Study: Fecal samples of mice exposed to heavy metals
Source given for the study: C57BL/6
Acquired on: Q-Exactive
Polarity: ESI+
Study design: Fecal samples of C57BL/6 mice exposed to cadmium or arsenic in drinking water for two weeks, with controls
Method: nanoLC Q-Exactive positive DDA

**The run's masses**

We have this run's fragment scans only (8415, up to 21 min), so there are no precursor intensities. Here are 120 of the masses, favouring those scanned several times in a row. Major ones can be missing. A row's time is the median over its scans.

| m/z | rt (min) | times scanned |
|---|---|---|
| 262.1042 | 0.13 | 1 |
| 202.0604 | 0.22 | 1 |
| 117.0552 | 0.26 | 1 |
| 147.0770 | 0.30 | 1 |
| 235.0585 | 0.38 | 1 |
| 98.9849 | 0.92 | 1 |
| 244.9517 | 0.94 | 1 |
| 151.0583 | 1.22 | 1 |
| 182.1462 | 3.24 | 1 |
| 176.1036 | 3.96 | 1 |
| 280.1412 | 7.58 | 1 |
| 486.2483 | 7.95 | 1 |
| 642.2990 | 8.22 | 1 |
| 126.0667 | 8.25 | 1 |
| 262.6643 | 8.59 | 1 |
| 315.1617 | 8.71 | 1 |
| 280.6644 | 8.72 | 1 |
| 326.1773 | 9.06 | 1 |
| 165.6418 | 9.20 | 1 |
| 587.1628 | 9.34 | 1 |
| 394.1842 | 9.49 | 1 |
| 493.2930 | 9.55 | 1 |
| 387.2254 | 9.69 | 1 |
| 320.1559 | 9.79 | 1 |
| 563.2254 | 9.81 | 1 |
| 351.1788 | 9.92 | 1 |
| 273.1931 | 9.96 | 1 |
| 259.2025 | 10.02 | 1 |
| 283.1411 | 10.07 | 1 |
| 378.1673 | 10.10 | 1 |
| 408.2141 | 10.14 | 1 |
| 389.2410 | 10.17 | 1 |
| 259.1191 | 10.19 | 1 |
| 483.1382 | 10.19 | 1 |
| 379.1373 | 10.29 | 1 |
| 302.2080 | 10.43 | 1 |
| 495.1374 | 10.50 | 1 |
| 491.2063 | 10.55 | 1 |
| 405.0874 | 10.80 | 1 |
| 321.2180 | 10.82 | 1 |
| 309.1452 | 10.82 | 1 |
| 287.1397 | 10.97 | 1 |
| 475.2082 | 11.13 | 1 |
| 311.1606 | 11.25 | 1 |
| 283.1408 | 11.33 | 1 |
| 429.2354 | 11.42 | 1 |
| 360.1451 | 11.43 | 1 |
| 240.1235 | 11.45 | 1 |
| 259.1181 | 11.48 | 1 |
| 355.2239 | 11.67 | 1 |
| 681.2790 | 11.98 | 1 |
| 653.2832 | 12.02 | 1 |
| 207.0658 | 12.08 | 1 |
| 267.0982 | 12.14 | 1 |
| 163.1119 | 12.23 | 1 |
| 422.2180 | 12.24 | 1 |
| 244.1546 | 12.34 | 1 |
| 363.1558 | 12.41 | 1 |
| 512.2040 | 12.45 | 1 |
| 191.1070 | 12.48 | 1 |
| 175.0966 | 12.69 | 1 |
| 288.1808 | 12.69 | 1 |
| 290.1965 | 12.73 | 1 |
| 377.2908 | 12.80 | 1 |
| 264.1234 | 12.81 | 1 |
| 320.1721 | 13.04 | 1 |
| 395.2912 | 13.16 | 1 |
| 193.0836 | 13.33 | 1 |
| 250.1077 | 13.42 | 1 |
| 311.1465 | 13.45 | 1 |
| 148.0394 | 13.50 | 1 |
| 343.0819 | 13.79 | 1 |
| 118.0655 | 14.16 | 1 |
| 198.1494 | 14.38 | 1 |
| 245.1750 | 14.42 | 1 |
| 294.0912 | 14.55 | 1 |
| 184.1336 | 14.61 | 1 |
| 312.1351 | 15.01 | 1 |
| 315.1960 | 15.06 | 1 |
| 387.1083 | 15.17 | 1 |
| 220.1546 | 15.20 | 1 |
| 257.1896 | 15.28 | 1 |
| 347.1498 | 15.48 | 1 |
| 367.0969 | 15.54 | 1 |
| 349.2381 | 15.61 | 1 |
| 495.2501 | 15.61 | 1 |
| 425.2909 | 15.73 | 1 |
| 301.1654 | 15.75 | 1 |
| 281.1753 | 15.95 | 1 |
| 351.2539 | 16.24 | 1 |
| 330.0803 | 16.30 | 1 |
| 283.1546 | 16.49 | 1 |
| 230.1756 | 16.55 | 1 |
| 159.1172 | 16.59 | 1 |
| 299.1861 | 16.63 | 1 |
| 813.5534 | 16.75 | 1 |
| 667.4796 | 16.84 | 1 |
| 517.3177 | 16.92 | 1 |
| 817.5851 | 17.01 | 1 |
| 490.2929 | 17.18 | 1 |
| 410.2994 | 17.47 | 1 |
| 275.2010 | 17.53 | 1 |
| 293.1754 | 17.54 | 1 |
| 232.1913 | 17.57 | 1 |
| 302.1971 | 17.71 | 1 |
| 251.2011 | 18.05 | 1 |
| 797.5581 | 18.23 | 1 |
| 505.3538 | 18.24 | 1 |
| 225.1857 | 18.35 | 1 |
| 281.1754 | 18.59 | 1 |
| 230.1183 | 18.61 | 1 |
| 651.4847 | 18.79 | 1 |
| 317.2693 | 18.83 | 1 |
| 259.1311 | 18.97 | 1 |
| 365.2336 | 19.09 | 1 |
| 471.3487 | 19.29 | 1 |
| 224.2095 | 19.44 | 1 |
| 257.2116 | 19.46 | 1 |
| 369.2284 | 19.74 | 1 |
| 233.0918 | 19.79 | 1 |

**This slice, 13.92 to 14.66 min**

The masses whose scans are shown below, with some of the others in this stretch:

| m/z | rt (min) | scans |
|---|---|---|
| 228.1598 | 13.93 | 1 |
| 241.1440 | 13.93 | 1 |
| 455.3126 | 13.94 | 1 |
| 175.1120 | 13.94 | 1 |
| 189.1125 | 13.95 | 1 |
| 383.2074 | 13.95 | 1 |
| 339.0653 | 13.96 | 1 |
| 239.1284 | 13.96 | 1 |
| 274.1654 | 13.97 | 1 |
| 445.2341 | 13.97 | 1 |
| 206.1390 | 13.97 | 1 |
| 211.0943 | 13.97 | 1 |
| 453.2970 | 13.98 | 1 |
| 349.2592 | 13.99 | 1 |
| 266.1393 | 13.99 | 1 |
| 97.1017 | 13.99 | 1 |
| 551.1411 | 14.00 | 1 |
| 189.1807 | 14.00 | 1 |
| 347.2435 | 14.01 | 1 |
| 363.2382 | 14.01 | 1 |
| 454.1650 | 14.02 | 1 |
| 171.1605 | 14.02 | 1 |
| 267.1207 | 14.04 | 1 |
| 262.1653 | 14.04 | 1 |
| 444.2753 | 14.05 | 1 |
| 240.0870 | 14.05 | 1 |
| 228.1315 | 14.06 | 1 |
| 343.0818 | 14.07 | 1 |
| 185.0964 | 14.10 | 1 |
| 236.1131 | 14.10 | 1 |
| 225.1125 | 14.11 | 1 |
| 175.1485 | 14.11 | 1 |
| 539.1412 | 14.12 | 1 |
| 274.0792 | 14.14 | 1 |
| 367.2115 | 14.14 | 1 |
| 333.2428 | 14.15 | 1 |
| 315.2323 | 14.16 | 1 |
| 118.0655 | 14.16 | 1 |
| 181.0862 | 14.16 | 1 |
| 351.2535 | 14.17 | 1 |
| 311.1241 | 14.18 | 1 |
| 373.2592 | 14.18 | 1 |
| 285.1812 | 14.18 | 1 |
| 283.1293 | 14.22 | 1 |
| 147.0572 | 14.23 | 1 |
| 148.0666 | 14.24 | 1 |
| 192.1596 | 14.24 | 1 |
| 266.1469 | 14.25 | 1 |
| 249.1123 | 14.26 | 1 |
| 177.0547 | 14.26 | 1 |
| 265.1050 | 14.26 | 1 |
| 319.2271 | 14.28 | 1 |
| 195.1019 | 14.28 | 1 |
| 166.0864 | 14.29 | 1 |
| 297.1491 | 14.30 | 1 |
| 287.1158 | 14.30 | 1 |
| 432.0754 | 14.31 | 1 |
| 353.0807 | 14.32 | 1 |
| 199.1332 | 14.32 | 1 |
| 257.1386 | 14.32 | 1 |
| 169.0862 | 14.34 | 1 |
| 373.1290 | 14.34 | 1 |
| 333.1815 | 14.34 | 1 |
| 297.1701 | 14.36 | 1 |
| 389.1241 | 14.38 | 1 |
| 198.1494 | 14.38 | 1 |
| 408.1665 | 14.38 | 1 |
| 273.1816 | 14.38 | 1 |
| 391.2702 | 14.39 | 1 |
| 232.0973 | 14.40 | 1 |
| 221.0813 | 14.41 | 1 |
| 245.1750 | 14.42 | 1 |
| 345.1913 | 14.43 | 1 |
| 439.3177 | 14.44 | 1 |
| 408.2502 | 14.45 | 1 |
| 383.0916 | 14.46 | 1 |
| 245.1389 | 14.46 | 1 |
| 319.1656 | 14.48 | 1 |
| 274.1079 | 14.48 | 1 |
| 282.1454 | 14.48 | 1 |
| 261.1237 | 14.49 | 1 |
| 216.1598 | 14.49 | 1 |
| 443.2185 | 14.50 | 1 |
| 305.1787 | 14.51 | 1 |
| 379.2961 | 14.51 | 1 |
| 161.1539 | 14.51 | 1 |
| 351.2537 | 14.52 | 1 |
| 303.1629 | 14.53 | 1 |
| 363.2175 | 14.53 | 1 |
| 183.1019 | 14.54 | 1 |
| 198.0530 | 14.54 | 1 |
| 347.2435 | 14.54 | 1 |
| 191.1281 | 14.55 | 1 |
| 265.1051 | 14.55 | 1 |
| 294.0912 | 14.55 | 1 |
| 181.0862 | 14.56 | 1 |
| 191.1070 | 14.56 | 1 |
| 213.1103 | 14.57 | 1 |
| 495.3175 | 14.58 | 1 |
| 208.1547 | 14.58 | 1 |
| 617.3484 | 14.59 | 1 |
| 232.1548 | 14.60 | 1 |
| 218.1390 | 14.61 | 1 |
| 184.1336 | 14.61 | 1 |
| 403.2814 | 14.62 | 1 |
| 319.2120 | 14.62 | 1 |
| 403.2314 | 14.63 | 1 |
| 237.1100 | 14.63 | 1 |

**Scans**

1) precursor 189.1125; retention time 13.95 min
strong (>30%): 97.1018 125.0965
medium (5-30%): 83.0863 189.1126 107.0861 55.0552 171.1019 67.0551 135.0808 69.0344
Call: [M+H]+ of Azelaic acid (C9H16O4); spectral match. O=C(O)CCCCCCCC(=O)O. Compound class: Lipids and lipid-like molecules / Fatty Acyls.
Peaks:
- 55.0552 C4H7+ (loss of C5H10O4)
- 67.0551 C5H7+ (loss of C4H10O4)
- 69.0344 C4H5O+ (loss of C5H12O3)
- 83.0863 C6H11+ (loss of C3H6O4)
- 97.1018 C7H13+ (loss of C2H4O4)
- 107.0861 C8H11+
- 125.0965 C8H13O+ (loss of CH2O2 + H2O)
- 135.0808 C9H11O+ (loss of 3 H2O)
- 171.1019 C9H15O3+ (loss of H2O)
- 189.1126 C9H17O4+ precursor

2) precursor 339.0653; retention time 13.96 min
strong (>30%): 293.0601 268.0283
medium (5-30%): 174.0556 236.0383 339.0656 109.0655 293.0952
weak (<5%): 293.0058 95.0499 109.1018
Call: Likely formula C14H14N2O6S ([M+H]+, ion C14H15N2O6S+).
Peaks:
- 109.0655 C7H9O+
- 174.0556 C10H8NO2+ (loss of C4H7NO4S)
- 236.0383 C11H10NO3S+ (loss of C3H5NO3)
- 268.0283 C11H10NO5S+ (loss of C3H5NO)
- 293.0601 C13H13N2O4S+ (loss of CH2O2)
- 339.0656 C14H15N2O6S+ precursor

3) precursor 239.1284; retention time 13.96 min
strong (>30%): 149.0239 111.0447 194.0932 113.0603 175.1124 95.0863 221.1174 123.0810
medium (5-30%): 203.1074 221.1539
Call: Precursor loses H2O to 221.1174, 2 H2O to 203.1074, CH2O2 + H2O to 175.1124. Low-mass fragments fit 123.0810 C8H11O+, 113.0603 C6H9O2+, 111.0447 C6H7O2+, 95.0863 C7H11+.

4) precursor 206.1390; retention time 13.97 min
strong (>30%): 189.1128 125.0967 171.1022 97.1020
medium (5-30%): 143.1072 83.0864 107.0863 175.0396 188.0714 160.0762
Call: Appears at about the same time as scan 1, and together they fit one molecule, C9H16O4, as [M+H]+ there and [M+NH4]+ here. That would make the ion C9H20NO4+.
Peaks:
- 83.0864 C6H11+ (loss of C3H9NO4)
- 97.1020 C7H13+ (loss of C2H7NO4)
- 107.0863 C8H11+
- 125.0967 C8H13O+
- 143.1072 C8H15O2+ (loss of CH5NO2)
- 171.1022 C9H15O3+ (loss of H2O + NH3)
- 189.1128 C9H17O4+ (loss of NH3)

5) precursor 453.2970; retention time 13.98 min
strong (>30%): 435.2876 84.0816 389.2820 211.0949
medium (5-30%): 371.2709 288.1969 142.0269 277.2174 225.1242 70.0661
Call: Likely formula C24H40N2O6 ([M+H]+, ion C24H41N2O6+).
Peaks:
- 70.0661 C4H8N+
- 84.0816 C5H10N+
- 142.0269 C6H6O4+•
- 225.1242 C11H17N2O3+
- 277.2174 C18H29O2+ (loss of C6H12N2O4)
- 288.1969 C18H26NO2+ (loss of C6H15NO4)
- 371.2709 C23H35N2O2+
- 389.2820 C23H37N2O3+ (loss of CH2O2 + H2O)
- 435.2876 C24H39N2O5+ (loss of H2O)

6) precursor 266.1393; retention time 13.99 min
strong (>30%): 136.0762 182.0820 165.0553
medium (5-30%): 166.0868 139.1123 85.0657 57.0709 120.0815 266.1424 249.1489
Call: Composition C14H20NO4+; not identified further. Likely class: Carboxylic acids and derivatives.
Peaks:
- 57.0709 C4H9+
- 85.0657 C5H9O+ (loss of C9H11NO3)
- 120.0815 C8H10N+ (loss of C6H10O4)
- 136.0762 C8H10NO+ (loss of C6H10O3)
- 139.1123 C9H15O+ (loss of C5H5NO3)
- 165.0553 C9H9O3+ (loss of C5H11NO)
- 166.0868 C9H12NO2+ (loss of C5H8O2)
- 182.0820 C9H12NO3+ (loss of C5H8O)
- 266.1424 C14H20NO4+ precursor

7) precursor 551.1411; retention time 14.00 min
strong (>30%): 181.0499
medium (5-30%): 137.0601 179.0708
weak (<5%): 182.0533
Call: Composition C25H27O14+; not identified further.
Peaks:
- 137.0601 C8H9O2+
- 179.0708 C10H11O3+
- 181.0499 C9H9O4+

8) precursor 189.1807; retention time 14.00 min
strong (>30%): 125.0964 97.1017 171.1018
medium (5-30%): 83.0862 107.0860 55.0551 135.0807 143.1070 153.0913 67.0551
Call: Not annotated.

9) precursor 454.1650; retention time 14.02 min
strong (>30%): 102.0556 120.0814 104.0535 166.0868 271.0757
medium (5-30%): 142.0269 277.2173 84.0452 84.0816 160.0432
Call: Likely formula C20H27N3O7S ([M+H]+, ion C20H28N3O7S+).
Possible structures for C20H27N3O7S [M+H]+ (probability):
- CSCCC(NC=O)C(=O)NC(CCC(=O)O)C(=O)NC(Cc1ccccc1)C(=O)O (in silico) 0.21
- none of these 0.79
Peaks:
- 84.0452 C4H6NO+
- 84.0816 C5H10N+
- 102.0556 C4H8NO2+
- 104.0535 C4H10NS+
- 120.0814 C8H10N+
- 142.0269 C6H6O4+•
- 160.0432 C6H10NO2S+
- 166.0868 C9H12NO2+

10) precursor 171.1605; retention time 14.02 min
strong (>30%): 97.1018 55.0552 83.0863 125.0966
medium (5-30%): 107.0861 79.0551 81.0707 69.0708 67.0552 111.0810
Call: Low-mass fragments fit 97.1018 C7H13+.

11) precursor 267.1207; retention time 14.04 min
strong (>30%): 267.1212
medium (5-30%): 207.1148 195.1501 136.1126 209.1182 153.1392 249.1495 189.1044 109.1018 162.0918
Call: Low-mass fragments fit 136.1126 C9H14N+, 109.1018 C8H13+.

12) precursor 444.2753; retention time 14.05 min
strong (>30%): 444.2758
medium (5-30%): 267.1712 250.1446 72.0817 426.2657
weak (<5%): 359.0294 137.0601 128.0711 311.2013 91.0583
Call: Precursor loses H2O to 426.2657. Low-mass fragments fit 128.0711 C6H10NO2+, 72.0817 C4H10N+.

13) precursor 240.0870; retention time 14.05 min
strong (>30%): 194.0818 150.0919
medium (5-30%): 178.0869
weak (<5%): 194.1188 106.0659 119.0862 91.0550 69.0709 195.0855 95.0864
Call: Likely formula C11H13NO5 ([M+H]+, ion C11H14NO5+).
Peaks:
- 150.0919 C9H12NO+ (loss of C2H2O4)
- 178.0869 C10H12NO2+ (loss of CH2O3)
- 194.0818 C10H12NO3+ (loss of CH2O2)

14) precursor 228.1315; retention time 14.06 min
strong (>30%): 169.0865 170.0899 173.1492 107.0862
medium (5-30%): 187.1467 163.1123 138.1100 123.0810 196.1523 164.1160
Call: Precursor loses CH2O2 + H2O to 164.1160.

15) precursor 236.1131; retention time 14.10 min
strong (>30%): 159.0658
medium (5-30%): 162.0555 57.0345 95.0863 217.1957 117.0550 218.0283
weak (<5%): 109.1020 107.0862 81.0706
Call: Composition C9H18NO6+; not identified further.
Peaks:
- 57.0345 C3H5O+ (loss of C6H13NO5)
- 81.0706 C6H9+ (loss of C3H9NO6)
- 95.0863 C7H11+ (loss of C2H7NO6)
- 107.0862 C8H11+
- 109.1020 C8H13+ (loss of CH5NO6)
- 117.0550 C5H9O3+ (loss of C4H9NO3)
- 159.0658 C7H11O4+ (loss of C2H7NO2)

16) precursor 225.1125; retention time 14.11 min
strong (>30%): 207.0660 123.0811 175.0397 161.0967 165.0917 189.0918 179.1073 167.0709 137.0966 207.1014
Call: Composition C12H17O4+; not identified further.
Peaks:
- 123.0811 C8H11O+ (loss of C4H6O3)
- 137.0966 C9H13O+ (loss of C3H4O3)
- 161.0967 C11H13O+ (loss of CH2O2 + H2O)
- 165.0917 C10H13O2+ (loss of C2H4O2)
- 167.0709 C9H11O3+ (loss of C3H6O)
- 179.1073 C11H15O2+ (loss of CH2O2)
- 189.0918 C12H13O2+ (loss of 2 H2O)

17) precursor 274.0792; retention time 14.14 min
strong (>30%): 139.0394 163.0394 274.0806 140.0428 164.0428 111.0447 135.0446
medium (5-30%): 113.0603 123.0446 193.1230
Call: Low-mass fragments fit 123.0446 C7H7O2+, 113.0603 C6H9O2+, 111.0447 C6H7O2+.

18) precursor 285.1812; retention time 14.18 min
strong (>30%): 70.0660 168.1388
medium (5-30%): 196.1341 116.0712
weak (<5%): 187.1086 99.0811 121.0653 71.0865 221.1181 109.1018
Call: Likely formula C14H24N2O4 ([M+H]+, ion C14H25N2O4+). Likely class: Carboxylic acids and derivatives.
Peaks:
- 70.0660 C4H8N+
- 71.0865 C5H11+
- 99.0811 C6H11O+ (loss of C8H14N2O3)
- 116.0712 C5H10NO2+ (loss of C9H15NO2)
- 121.0653 C8H9O+ (loss of C6H16N2O3)
- 168.1388 C10H18NO+ (loss of C4H7NO3)
- 187.1086 C8H15N2O3+ (loss of C6H10O)
- 196.1341 C11H18NO2+ (loss of C3H7NO2)

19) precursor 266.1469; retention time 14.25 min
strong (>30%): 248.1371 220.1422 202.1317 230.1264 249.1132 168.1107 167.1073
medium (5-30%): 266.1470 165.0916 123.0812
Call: Precursor loses H2O to 248.1371, 2 H2O to 230.1264, CH2O2 to 220.1422, CH2O2 + H2O to 202.1317. Low-mass fragments fit 123.0812 C8H11O+.

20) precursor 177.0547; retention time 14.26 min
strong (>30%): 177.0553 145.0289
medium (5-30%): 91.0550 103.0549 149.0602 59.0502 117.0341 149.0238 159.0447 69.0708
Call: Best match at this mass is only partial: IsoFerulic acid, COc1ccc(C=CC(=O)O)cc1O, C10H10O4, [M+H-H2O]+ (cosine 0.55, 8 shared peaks). Formula candidates: C10H9O3+, score 0.94. Under C10H9O3+: fragments: 159.0447 C10H7O2+, 149.0602 C9H9O2+, 149.0238 C8H5O3+, 145.0289 C9H5O2+, 117.0341 C8H5O+, 103.0549 C8H7+, 91.0550 C7H7+. Precursor loses CO to 149.0602, CH4O to 145.0289, C2H2O3 to 103.0549, C3H2O3 to 91.0550.

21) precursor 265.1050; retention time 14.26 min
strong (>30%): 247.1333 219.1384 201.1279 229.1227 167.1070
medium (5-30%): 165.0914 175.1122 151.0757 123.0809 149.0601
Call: Composition C12H18NaO5+; not identified further. This ion alone may not settle the call. Some main peaks are unassigned, so the spectrum may be mixed.

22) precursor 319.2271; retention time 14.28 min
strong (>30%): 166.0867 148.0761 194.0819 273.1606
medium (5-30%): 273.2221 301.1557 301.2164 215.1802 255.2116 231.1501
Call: Composition C20H31O3+; not identified further. This scan alone may not settle the call. Some main peaks are unassigned, so the spectrum may be mixed.

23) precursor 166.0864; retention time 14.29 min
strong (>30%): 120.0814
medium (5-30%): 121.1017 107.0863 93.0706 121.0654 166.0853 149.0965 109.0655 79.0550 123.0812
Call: Composition C9H12NO2+; not identified further.
Possible structures (probability):
- Cinnamic acid, O=C(O)C=Cc1ccccc1 as [M+NH4]+ 0.21
- Phenylalanine, NC(Cc1ccccc1)C(=O)O as [M+H]+ 0.03
- none of these 0.76
Peaks:
- 79.0550 C6H7+ (loss of C3H5NO2)
- 93.0706 C7H9+ (loss of C2H3NO2)
- 107.0863 C8H11+ (loss of CHNO2)
- 109.0655 C7H9O+ (loss of C2H3NO)
- 120.0814 C8H10N+ (loss of CH2O2)
- 121.0654 C8H9O+ (loss of CH3NO)
- 123.0812 C8H11O+ (loss of HNCO)
- 166.0853 C9H12NO2+ precursor

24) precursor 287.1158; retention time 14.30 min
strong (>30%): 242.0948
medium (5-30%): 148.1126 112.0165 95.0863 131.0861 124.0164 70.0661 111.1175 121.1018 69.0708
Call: Formula candidates: C12H20N2O4P+, score 0.13. Precursor loses CH3NO to 242.0948. Low-mass fragments fit 148.1126 C10H14N+, 131.0861 C10H11+, 121.1018 C9H13+, 111.1175 C8H15+, 95.0863 C7H11+, 70.0661 C4H8N+, 69.0708 C5H9+.

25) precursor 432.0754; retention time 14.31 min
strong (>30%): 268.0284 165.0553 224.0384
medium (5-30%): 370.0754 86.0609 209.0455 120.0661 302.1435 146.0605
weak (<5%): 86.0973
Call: Formula candidates: C23H15ClN3O4+, score 0.32; C20H18NO8S+, score 0.18. Low-mass fragments fit 120.0661 C4H10NO3+, 86.0609 C4H8NO+.

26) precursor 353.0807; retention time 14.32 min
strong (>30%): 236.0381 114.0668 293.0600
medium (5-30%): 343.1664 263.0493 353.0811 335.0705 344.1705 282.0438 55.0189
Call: Precursor loses C2H4O2 to 293.0600. Low-mass fragments fit 114.0668 C4H8N3O+.

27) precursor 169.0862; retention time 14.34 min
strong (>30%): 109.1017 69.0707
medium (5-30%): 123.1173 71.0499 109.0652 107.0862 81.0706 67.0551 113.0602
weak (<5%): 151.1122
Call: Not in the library, but it fragments like FA 9:2 offset by +13.9793 = +O -H2. (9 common, 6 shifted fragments) So [M+H]+ of C9H12O3. Treat the relationship as a lead only.
Peaks:
- 67.0551 C5H7+ (loss of C4H6O3)
- 69.0707 C5H9+ (loss of C4H4O3)
- 71.0499 C4H7O+ (loss of C5H6O2)
- 81.0706 C6H9+ (loss of C3H4O3)
- 107.0862 C8H11+ (loss of CH2O3)
- 109.0652 C7H9O+ (loss of C2H4O2)
- 113.0602 C6H9O2+ (loss of C3H4O)

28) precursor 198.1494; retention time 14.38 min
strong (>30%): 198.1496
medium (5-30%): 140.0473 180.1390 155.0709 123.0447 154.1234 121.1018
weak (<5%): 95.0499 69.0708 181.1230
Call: Composition C11H20NO2+; not identified further.
Peaks:
- 69.0708 C5H9+ (loss of C6H11NO2)
- 95.0499 C6H7O+ (loss of C5H13NO)
- 121.1018 C9H13+ (loss of C2H7NO2)
- 154.1234 C9H16NO+ (loss of C2H4O)
- 180.1390 C11H18NO+ (loss of H2O)
- 181.1230 C11H17O2+ (loss of NH3)
- 198.1496 C11H20NO2+ precursor

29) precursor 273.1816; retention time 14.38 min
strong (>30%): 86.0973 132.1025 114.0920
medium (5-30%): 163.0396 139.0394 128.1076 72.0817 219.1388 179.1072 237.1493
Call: Best ion formula, uncertain: C13H25N2O4+. This spectrum alone may not be enough to confirm it.
Peaks:
- 72.0817 C4H10N+
- 86.0973 C5H12N+ (loss of C8H13NO4)
- 114.0920 C6H12NO+ (loss of C7H13NO3)
- 128.1076 C7H14NO+ (loss of C6H11NO3)
- 132.1025 C6H14NO2+ (loss of C7H11NO2)
- 139.0394 C7H7O3+
- 179.1072 C11H15O2+

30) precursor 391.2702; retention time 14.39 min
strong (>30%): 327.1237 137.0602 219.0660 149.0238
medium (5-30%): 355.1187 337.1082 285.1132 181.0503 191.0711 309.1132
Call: Unknown.

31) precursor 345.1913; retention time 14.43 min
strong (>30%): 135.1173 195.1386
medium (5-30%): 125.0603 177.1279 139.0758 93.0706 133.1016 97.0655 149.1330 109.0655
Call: Likely formula C17H28O7 ([M+H]+, ion C17H29O7+).
Possible structures for C17H28O7 [M+H]+ (probability):
- CCC=CCC1C(CC(=O)O)CCC1OC1OCC(O)C(O)C1O (in silico) 0.13
- none of these 0.87
Peaks:
- 93.0706 C7H9+
- 97.0655 C6H9O+
- 109.0655 C7H9O+
- 125.0603 C7H9O2+
- 133.1016 C10H13+
- 135.1173 C10H15+
- 139.0758 C8H11O2+
- 149.1330 C11H17+ (loss of C6H12O7)
- 177.1279 C12H17O+ (loss of C5H12O6)
- 195.1386 C12H19O2+ (loss of C5H10O5)

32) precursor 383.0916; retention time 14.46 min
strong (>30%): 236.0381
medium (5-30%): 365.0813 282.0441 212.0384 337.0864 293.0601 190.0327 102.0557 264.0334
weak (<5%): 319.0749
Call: Likely formula C16H18N2O7S ([M+H]+, ion C16H19N2O7S+). Likely class: Carboxylic acids and derivatives.
Peaks:
- 102.0557 C4H8NO2+
- 190.0327 C10H8NOS+ (loss of C6H11NO6)
- 212.0384 C9H10NO3S+ (loss of C7H9NO4)
- 236.0381 C11H10NO3S+ (loss of C5H9NO4)
- 264.0334 C12H10NO4S+ (loss of C4H9NO3)
- 282.0441 C12H12NO5S+ (loss of C4H7NO2)
- 293.0601 C13H13N2O4S+ (loss of C3H6O3)
- 337.0864 C15H17N2O5S+ (loss of CH2O2)
- 365.0813 C16H17N2O6S+ (loss of H2O)

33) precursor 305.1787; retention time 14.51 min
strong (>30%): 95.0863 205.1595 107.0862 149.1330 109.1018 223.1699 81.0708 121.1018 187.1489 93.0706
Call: Formula candidates: C18H26ClN2+, score 0.12. Low-mass fragments fit 149.1330 C11H17+, 121.1018 C9H13+, 109.1018 C8H13+, 107.0862 C8H11+, 95.0863 C7H11+, 93.0706 C7H9+, 81.0708 C6H9+.

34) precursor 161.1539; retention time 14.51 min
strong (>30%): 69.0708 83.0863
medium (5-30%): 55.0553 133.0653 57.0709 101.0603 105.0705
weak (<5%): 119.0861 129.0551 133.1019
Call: Likely formula C9H20O2 ([M+H]+, ion C9H21O2+).
Peaks:
- 55.0553 C4H7+
- 57.0709 C4H9+ (loss of C5H12O2)
- 69.0708 C5H9+
- 83.0863 C6H11+

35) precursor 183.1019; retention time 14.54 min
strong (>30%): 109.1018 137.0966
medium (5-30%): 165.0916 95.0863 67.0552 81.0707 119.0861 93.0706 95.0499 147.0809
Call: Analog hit: 3-hydroxy-4-decenoic acid | CCCCCC=CC(O)CC(=O)O | [M+H-H2O]+ | delta +13.9793 | +O -H2. 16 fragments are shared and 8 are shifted. That gives C10H15O3+. The formula is firmer than the structure.
Peaks:
- 67.0552 C5H7+ (loss of C5H8O3)
- 81.0707 C6H9+ (loss of C4H6O3)
- 93.0706 C7H9+ (loss of C3H6O3)
- 95.0499 C6H7O+ (loss of C4H8O2)
- 95.0863 C7H11+ (loss of C3H4O3)
- 109.1018 C8H13+ (loss of C2H2O3)
- 137.0966 C9H13O+ (loss of CH2O2)
- 147.0809 C10H11O+ (loss of 2 H2O)
- 165.0916 C10H13O2+ (loss of H2O)

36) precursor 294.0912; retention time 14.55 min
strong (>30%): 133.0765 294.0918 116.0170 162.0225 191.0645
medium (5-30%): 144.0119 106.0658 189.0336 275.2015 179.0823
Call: Best formula C13H15N3O3S as [M+H]+; not identified further.
Peaks:
- 106.0658 C7H8N+ (loss of C6H8N2O3S)
- 116.0170 C4H6NOS+ (loss of C9H10N2O2)
- 133.0765 C8H9N2+ (loss of C5H7NO3S)
- 144.0119 C5H6NO2S+ (loss of C8H10N2O)
- 162.0225 C5H8NO3S+ (loss of C8H8N2)
- 179.0823 C9H11N2O2+ (loss of C4H5NOS)
- 189.0336 C6H9N2O3S+ (loss of C7H7N)
- 191.0645 C10H11N2S+ (loss of C3H5NO3)
- 294.0918 C13H16N3O3S+ precursor

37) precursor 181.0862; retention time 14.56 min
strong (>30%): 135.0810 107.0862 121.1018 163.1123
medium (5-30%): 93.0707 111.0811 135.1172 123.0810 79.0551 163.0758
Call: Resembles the [M+H]+ spectrum of 2-(hydroxymethyl)benzoic acid (O=C(O)c1ccccc1CO, m/z 153.0546); the precursor differs by +C2H4. 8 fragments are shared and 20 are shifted. Likely C10H12O3, observed as [M+H]+. Treat the relationship as a lead only.
Peaks:
- 79.0551 C6H7+ (loss of C4H6O3)
- 93.0707 C7H9+ (loss of C3H4O3)
- 107.0862 C8H11+ (loss of C2H2O3)
- 111.0811 C7H11O+ (loss of C3H2O2)
- 123.0810 C8H11O+ (loss of C2H2O2)
- 135.0810 C9H11O+ (loss of CH2O2)
- 163.0758 C10H11O2+ (loss of H2O)

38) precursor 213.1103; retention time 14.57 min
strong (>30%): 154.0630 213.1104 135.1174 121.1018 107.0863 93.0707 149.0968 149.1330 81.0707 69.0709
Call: Likely formula C9H18O4 ([M+Na]+, ion C9H18NaO4+). Likely class: Glycerolipids. This ion alone may not settle the call.
Peaks:
- 69.0709 C5H9+ (loss of C4H9NaO4)
- 81.0707 C6H9+
- 93.0707 C7H9+
- 107.0863 C8H11+
- 121.1018 C9H13+
- 213.1104 C9H18NaO4+ precursor

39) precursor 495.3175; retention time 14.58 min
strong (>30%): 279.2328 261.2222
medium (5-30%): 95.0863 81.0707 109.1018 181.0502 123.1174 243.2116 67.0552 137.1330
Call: Likely formula C24H46O10 ([M+H]+, ion C24H47O10+).
Peaks:
- 67.0552 C5H7+
- 81.0707 C6H9+
- 95.0863 C7H11+
- 109.1018 C8H13+
- 123.1174 C9H15+
- 137.1330 C10H17+
- 181.0502 C9H9O4+
- 243.2116 C18H27+
- 261.2222 C18H29O+

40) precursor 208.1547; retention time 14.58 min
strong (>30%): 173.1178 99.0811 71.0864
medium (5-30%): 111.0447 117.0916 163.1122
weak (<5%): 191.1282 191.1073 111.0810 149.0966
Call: Tentatively [(2R)-2,3-dihydroxypropyl] hexanoate, CCCCCC(=O)OCC(O)CO (C9H18O4, [M+NH4]+). Likely class: Glycerolipids.
Possible structures for C9H18O4 [M+NH4]+ (probability):
- [(2R)-2,3-dihydroxypropyl] hexanoate, CCCCCC(=O)OCC(O)CO 0.53
- none of these 0.47
Peaks:
- 71.0864 C5H11+ (loss of C4H11NO4)
- 99.0811 C6H11O+
- 111.0447 C6H7O2+
- 117.0916 C6H13O2+ (loss of C3H9NO2)
- 173.1178 C9H17O3+ (loss of H2O + NH3)
- 191.1282 C9H19O4+ (loss of NH3)

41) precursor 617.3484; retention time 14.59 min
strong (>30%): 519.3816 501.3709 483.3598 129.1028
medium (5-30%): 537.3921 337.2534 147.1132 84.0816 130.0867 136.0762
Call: Likely formula C30H52N2O9S ([M+H]+, ion C30H53N2O9S+). Likely class: Steroids and steroid derivatives.
Possible structures for C30H52N2O9S [M+H]+ (probability):
- CC(CCC(=O)NC(CCCCN)C(=O)O)C1CCC2C3C(O)CC4CC(OS(=O)(=O)O)CCC4(C)C3CC(O)C12C (in silico) 0.11
- none of these 0.89
Peaks:
- 84.0816 C5H10N+
- 129.1028 C6H13N2O+
- 130.0867 C6H12NO2+
- 136.0762 C8H10NO+
- 147.1132 C6H15N2O2+
- 483.3598 C27H49NO6+•
- 519.3816 C30H51N2O5+ (loss of H2O4S)
- 537.3921 C30H53N2O6+ (loss of SO3)

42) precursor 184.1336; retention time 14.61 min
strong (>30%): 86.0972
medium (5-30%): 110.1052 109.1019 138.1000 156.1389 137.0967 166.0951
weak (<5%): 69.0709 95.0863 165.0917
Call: Likely formula C10H17NO2 ([M+H]+, ion C10H18NO2+).
Peaks:
- 69.0709 C5H9+ (loss of C5H9NO2)
- 86.0972 C5H12N+ (loss of C5H6O2)
- 109.1019 C8H13+ (loss of C2H5NO2)
- 137.0967 C9H13O+ (loss of CH5NO)
- 156.1389 C9H18NO+ (loss of CO)

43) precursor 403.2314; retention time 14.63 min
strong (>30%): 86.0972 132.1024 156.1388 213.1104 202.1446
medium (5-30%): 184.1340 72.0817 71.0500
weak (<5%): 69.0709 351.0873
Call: Appears at about the same time as scan 40, and the two masses fit one molecule, C9H18O4, as [M+NH4]+ there and [2M+Na]+ here. Going by this scan only: Low-mass fragments fit 132.1024 C6H14NO2+, 86.0972 C5H12N+, 72.0817 C4H10N+, 71.0500 C4H7O+.

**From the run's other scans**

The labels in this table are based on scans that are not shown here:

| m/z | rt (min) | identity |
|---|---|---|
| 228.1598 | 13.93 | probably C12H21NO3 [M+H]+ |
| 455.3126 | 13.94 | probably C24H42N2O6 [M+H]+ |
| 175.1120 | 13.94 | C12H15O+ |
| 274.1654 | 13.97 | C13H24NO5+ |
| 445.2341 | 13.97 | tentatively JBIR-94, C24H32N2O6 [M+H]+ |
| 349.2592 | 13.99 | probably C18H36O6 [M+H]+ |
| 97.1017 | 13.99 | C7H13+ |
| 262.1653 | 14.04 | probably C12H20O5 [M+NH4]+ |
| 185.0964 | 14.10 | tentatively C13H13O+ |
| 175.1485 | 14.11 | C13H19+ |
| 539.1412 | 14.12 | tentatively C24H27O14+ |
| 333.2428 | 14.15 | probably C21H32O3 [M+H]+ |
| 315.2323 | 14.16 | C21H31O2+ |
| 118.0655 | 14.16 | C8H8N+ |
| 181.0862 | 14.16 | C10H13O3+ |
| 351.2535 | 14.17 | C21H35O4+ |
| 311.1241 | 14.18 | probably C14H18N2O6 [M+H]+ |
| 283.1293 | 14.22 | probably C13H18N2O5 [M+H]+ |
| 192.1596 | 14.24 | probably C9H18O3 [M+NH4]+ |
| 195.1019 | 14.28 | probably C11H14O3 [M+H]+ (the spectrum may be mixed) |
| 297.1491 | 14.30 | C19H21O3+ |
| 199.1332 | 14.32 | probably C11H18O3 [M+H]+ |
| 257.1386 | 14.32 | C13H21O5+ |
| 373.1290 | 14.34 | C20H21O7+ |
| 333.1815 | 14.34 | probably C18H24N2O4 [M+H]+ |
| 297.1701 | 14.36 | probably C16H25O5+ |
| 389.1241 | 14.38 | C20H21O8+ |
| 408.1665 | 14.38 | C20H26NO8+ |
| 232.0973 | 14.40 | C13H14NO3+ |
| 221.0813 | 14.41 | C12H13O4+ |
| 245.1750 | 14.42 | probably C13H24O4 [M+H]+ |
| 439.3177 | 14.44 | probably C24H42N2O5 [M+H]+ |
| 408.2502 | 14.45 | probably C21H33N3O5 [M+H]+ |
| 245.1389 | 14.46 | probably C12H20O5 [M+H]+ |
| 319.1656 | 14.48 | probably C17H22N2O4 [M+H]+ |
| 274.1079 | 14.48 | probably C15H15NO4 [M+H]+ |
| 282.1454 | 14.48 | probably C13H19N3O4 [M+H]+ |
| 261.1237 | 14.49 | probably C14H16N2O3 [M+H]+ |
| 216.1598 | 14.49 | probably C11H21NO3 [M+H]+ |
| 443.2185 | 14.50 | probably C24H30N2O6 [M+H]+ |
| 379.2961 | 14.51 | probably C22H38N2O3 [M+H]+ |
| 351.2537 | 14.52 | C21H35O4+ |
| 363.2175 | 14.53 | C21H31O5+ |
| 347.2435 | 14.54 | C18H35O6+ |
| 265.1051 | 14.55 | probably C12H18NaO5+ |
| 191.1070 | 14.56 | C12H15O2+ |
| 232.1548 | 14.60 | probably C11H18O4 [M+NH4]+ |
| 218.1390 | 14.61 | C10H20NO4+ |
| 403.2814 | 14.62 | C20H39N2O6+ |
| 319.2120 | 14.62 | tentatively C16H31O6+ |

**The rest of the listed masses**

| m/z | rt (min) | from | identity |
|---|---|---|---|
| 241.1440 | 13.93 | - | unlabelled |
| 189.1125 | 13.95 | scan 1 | putatively Azelaic acid, C9H16O4 [M+H]+ |
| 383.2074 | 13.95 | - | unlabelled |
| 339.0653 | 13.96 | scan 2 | probably C14H14N2O6S [M+H]+ |
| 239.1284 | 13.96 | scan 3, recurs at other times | unlabelled (perhaps background, or a peak's tail) |
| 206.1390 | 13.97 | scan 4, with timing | probably [M+NH4]+ of the molecule that gives 189.1125 (putatively Azelaic acid) |
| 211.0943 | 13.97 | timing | probably [M+Na]+ of the molecule that gives 189.1125 (putatively Azelaic acid) |
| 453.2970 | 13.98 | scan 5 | probably C24H40N2O6 [M+H]+ |
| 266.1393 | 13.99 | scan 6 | C14H20NO4+ |
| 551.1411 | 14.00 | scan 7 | C25H27O14+ |
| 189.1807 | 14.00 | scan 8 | unlabelled |
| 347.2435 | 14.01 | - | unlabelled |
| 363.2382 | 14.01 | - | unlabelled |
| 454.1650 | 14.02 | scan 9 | probably C20H27N3O7S [M+H]+ |
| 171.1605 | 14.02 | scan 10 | unlabelled |
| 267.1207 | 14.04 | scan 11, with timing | probably [M+Na]+ of the molecule that gives 262.1653 (C12H20O5) |
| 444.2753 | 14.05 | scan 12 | unlabelled |
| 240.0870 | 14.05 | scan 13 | probably C11H13NO5 [M+H]+ |
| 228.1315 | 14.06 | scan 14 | unlabelled |
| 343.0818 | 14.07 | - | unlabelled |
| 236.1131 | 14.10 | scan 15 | C9H18NO6+ |
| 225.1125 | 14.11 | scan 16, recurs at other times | C12H17O4+ (perhaps background, or a peak's tail) |
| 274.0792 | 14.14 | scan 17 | unlabelled |
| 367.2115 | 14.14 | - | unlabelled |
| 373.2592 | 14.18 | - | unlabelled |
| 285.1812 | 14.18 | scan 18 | probably C14H24N2O4 [M+H]+ |
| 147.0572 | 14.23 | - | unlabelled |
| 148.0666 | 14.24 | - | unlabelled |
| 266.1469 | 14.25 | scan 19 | unlabelled |
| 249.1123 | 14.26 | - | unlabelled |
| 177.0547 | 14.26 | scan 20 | unlabelled |
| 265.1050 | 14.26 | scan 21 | probably C12H18NaO5+ (the spectrum may be mixed) |
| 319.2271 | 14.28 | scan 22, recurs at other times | probably C20H31O3+ (the spectrum may be mixed) (perhaps background, or a peak's tail) |
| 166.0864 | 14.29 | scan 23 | C9H12NO2+ |
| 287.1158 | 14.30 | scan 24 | unlabelled |
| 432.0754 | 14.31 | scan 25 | unlabelled |
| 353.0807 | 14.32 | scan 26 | unlabelled |
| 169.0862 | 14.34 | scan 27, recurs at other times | probably C9H12O3 [M+H]+ (perhaps background, or a peak's tail) |
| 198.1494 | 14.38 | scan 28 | C11H20NO2+ |
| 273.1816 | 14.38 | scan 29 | tentatively C13H25N2O4+ |
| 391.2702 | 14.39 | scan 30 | unlabelled |
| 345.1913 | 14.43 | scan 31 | probably C17H28O7 [M+H]+ |
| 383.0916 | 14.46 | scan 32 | probably C16H18N2O7S [M+H]+ |
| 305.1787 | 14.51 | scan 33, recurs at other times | unlabelled (perhaps background, or a peak's tail) |
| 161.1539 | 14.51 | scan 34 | probably C9H20O2 [M+H]+ |
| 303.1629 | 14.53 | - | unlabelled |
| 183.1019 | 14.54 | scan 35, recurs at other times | C10H15O3+ (perhaps background, or a peak's tail) |
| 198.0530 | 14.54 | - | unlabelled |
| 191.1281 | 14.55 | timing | probably [M+H]+ of the molecule that gives 208.1547 (tentatively [(2R)-2,3-dihydroxypropyl] hexanoate) |
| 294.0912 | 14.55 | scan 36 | probably C13H15N3O3S [M+H]+ |
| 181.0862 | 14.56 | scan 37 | probably C10H12O3 [M+H]+ |
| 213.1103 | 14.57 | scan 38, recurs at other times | probably C9H18O4 [M+Na]+ (perhaps background, or a peak's tail) |
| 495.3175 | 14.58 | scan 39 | probably C24H46O10 [M+H]+ |
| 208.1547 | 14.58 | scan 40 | tentatively [(2R)-2,3-dihydroxypropyl] hexanoate, C9H18O4 [M+NH4]+ |
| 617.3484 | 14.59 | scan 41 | probably C30H52N2O9S [M+H]+ |
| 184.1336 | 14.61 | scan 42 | probably C10H17NO2 [M+H]+ |
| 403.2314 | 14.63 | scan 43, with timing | probably [2M+Na]+ of the molecule that gives 208.1547 (tentatively [(2R)-2,3-dihydroxypropyl] hexanoate) |
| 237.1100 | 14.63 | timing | probably [M+Na]+ of the molecule that gives 232.1548 (C11H18O4) |

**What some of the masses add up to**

- At 13.95 min, 3 masses probably come from one molecule, putatively Azelaic acid (C9H16O4): 189.1125 [M+H]+, 211.0943 [M+Na]+ and 206.1390 [M+NH4]+.
- At 14.04 min, 2 masses probably come from one molecule, C12H20O5: 262.1653 [M+NH4]+ and 267.1207 [M+Na]+.
- At 14.58 min, 3 masses probably come from one molecule, tentatively [(2R)-2,3-dihydroxypropyl] hexanoate (C9H18O4): 208.1547 [M+NH4]+, 191.1281 [M+H]+ and 403.2314 [2M+Na]+.
- At 14.60 min, 2 masses probably come from one molecule, C11H18O4: 232.1548 [M+NH4]+ and 237.1100 [M+Na]+.